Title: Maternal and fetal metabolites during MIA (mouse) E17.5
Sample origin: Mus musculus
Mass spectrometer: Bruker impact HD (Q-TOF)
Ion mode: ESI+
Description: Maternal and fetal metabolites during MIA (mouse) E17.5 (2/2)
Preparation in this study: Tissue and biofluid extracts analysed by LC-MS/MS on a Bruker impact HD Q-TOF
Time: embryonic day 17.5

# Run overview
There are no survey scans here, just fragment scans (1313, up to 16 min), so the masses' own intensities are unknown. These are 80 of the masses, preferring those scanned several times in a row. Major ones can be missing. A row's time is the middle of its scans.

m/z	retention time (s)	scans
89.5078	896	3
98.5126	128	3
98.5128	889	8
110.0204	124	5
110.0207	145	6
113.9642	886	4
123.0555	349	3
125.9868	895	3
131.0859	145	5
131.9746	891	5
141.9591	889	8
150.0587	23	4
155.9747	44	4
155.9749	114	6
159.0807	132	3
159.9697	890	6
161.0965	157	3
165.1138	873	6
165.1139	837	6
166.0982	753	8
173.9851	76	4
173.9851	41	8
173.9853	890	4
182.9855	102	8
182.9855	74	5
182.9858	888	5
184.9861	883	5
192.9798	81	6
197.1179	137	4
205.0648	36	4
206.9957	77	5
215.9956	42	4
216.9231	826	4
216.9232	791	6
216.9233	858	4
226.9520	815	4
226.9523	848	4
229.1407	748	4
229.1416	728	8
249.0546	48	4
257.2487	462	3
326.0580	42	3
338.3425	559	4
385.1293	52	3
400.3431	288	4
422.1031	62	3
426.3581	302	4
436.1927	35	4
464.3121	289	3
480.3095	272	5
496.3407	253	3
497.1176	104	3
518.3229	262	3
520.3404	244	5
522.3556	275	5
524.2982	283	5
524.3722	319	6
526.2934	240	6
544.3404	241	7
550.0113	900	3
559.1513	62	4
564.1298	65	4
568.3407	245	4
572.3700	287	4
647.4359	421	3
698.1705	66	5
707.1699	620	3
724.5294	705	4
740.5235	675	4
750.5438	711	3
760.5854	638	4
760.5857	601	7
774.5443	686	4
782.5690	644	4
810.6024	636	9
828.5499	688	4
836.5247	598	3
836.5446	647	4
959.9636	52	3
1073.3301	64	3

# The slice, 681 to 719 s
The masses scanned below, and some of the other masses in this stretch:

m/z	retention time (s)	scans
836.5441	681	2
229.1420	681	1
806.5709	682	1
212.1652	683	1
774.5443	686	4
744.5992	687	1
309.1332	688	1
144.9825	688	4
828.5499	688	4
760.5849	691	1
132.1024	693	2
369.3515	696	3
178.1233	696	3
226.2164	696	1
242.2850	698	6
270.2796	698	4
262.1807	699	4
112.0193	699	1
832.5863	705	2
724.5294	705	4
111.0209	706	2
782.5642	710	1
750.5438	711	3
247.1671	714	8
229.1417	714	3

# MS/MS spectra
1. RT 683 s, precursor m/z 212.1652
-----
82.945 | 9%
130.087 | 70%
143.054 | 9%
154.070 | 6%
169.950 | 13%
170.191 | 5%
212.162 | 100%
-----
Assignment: Ranked ion formulas (unconfirmed): C12H22NO2+ 0.23. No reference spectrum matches.

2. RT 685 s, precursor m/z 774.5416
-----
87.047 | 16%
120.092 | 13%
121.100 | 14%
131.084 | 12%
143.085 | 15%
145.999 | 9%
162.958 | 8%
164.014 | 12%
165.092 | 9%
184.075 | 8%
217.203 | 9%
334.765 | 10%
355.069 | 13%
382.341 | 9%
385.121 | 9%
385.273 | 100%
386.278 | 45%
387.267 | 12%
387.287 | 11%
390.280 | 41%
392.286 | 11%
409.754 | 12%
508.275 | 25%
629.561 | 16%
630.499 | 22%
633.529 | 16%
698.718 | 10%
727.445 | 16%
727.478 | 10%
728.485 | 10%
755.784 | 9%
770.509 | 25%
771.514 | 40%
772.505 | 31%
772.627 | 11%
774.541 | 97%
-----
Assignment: Best ion formula, uncertain: C45H77NO7P+.

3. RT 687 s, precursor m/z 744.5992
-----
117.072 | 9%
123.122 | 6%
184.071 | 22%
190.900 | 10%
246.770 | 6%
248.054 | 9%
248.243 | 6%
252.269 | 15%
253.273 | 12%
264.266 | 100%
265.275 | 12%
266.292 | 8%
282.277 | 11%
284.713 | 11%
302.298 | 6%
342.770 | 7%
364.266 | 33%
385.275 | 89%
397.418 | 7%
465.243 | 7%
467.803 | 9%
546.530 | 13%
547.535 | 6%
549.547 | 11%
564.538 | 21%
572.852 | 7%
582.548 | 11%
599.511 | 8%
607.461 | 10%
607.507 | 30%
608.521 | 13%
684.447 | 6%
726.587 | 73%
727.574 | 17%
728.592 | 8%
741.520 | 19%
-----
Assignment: The ion is C42H82NO9+.
Peak assignments:
252.269 C17H34N+
282.277 C18H36NO+
364.266 C25H34NO+
385.275 C25H37O3+
564.538 C36H70NO3+ (C6H12O6 lost)
582.548 C36H72NO4+ (C6H10O5 lost)
608.521 C37H70NO5+ (C5H12O4 lost)
726.587 C42H80NO8+ (H2O lost)
727.574 C42H79O9+ (NH3 lost)

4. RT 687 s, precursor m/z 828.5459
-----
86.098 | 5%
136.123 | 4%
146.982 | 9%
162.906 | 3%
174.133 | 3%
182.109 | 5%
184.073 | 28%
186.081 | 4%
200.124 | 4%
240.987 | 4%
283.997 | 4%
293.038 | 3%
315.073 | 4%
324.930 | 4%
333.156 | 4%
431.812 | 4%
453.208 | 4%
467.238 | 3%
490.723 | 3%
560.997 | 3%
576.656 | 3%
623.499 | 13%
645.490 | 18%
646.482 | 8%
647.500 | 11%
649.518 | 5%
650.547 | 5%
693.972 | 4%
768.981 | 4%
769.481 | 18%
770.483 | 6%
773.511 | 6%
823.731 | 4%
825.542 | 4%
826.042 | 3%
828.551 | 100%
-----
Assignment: Best ion formula, uncertain: C46H80NNaO8P+. This scan alone may not settle the call.
Peak assignments:
146.982 C2H5NaO4P+
200.124 C8H19NNaO3+
240.987 C7H7NaO6P+
769.481 C43H71NaO8P+ (C3H9N lost)
828.551 precursor

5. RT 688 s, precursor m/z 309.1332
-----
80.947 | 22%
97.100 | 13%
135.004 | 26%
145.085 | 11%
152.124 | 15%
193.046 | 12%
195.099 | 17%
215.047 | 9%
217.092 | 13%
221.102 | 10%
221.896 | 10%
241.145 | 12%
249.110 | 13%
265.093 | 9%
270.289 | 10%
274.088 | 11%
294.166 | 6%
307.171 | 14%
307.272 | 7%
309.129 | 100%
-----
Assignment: Neutral losses: C2H4O2 to 249.110. Small ions: 97.100 C7H13+. No confident formula. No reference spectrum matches.

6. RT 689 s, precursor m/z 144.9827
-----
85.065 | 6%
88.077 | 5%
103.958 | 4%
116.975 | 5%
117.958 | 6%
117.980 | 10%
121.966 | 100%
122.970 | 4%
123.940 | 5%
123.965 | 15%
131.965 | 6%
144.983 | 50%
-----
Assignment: Reads as inorganic or metal-containing ion.

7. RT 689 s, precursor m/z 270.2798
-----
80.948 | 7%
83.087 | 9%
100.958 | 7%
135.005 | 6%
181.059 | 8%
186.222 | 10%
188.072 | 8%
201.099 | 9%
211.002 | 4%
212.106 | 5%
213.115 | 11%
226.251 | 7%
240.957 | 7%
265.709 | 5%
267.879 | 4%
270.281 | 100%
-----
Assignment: Best ion formula, uncertain: C17H36NO+.

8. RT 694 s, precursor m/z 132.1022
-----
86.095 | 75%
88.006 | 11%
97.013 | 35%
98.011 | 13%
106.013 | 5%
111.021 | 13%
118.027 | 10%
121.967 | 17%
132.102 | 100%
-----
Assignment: Ion C6H14NO2+, likely [M+H]+ of C6H13NO2; structure open.

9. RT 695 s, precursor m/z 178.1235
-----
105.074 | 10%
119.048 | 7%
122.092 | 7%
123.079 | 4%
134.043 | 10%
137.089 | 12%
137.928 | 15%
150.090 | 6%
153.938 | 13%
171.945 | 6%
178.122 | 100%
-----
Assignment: Best ion formula, uncertain: C11H16NO+.

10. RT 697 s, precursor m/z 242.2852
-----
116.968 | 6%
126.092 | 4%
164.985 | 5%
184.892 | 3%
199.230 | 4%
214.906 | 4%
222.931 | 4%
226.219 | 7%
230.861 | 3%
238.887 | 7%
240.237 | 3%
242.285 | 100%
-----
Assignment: Best ion formula, uncertain: C16H36N+. This scan alone may not settle the call.

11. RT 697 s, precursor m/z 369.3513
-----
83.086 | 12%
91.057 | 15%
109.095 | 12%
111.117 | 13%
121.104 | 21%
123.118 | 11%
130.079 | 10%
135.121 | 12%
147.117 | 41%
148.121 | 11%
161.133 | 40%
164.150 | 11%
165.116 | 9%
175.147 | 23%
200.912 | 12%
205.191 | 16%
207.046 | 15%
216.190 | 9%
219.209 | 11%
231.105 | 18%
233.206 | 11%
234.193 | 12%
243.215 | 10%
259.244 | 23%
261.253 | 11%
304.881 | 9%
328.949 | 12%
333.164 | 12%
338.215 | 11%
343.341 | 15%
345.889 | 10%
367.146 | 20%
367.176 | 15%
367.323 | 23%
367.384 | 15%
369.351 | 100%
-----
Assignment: Best ion formula, uncertain: C27H45+.

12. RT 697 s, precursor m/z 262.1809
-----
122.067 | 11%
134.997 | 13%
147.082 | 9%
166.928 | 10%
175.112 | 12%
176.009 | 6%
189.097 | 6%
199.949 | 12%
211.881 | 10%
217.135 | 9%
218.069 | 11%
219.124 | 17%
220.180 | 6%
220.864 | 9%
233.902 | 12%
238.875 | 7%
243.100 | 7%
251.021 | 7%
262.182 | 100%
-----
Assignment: Best ion formula, uncertain: C16H24NO2+. This scan alone may not settle the call.

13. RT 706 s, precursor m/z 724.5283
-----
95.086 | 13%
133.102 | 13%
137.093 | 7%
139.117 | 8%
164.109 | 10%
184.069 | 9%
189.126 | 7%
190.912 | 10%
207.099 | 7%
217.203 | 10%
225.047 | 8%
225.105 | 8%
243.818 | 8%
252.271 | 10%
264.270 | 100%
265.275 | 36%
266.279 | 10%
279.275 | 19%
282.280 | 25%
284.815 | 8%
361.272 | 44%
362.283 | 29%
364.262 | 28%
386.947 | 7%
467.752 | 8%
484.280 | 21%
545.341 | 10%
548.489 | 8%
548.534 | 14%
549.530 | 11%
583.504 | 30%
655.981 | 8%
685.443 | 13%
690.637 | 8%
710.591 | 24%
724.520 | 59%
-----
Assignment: Small ions: 133.102 C10H13+, 95.086 C7H11+. Ranked ion formulas (unconfirmed): C41H75NO7P+ 0.40. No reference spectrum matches.

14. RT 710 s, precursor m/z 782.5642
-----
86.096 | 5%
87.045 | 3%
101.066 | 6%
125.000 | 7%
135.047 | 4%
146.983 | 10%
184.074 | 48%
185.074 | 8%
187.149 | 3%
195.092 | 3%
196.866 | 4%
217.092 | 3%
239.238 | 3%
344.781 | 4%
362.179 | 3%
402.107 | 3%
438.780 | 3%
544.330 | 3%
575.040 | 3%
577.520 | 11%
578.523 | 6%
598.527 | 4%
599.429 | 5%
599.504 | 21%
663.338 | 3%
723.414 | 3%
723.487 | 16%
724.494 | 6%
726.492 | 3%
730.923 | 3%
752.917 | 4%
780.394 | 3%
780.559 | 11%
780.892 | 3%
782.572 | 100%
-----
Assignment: Best ion formula, uncertain: C42H82NNaO8P+.
Peak assignments:
86.096 C5H12N+
87.045 C4H7O2+
146.983 C2H5NaO4P+
187.149 C14H19+
239.238 C16H31O+
724.494 C38H72NNaO8P+ (C4H10 lost)
782.572 precursor

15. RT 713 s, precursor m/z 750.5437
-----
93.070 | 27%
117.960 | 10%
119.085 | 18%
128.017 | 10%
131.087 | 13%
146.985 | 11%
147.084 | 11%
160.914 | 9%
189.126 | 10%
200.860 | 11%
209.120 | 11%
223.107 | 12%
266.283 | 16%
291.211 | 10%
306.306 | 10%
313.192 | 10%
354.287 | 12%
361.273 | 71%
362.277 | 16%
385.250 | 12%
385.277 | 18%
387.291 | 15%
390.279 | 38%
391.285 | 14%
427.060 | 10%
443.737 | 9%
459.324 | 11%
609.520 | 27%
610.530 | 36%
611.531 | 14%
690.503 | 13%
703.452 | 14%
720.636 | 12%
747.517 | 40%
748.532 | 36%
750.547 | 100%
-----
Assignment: Ion C43H77NO7P+, likely [M+H]+ of C43H76NO7P; structure open.
Peak assignments:
93.070 C7H9+
119.085 C9H11+
146.985 C4H4O4P+
189.126 C13H17O+
266.283 C18H36N+
291.211 C22H27+
313.192 C17H30O3P+
361.273 C23H37O3+
387.291 C25H39O3+
459.324 C25H48O5P+
610.530 C37H73NO3P+ (C6H4O4 lost)
750.547 precursor

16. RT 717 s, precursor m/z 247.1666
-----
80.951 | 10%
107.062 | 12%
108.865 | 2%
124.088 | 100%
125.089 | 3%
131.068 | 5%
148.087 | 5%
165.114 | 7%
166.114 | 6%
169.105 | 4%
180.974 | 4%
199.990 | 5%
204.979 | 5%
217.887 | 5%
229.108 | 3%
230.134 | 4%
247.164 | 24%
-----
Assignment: Best ion formula, uncertain: C12H19N6+. This scan alone may not settle the call.
Peak assignments:
124.088 C6H10N3+ (C6H9N3 lost)
148.087 C8H10N3+ (C4H9N3 lost)
165.114 C8H13N4+ (C4H6N2 lost)
247.164 precursor

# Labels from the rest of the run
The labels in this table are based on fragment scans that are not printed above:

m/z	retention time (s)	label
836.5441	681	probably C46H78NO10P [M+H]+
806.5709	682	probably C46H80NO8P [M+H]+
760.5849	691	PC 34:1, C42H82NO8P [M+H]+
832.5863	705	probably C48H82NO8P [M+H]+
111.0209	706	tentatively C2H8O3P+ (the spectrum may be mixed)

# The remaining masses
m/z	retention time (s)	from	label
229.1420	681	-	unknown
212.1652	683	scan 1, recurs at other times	unknown (perhaps background, or a peak's tail)
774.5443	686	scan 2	tentatively C45H77NO7P+
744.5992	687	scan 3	C42H82NO9+
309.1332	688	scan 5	unknown
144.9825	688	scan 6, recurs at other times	probably an inorganic or metal-containing ion (perhaps background, or a peak's tail)
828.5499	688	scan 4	tentatively C46H80NNaO8P+
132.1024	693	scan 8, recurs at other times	probably C6H13NO2 [M+H]+ (perhaps background, or a peak's tail)
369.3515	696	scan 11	tentatively C27H45+
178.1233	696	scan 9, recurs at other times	tentatively C11H16NO+ (perhaps background, or a peak's tail)
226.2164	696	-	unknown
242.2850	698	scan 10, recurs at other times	tentatively C16H36N+ (perhaps background, or a peak's tail)
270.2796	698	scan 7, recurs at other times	tentatively C17H36NO+ (perhaps background, or a peak's tail)
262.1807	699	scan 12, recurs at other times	tentatively C16H24NO2+ (perhaps background, or a peak's tail)
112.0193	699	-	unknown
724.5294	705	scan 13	unknown
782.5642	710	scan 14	tentatively C42H82NNaO8P+
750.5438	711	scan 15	probably C43H76NO7P [M+H]+
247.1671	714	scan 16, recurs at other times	tentatively C12H19N6+ (perhaps background, or a peak's tail)
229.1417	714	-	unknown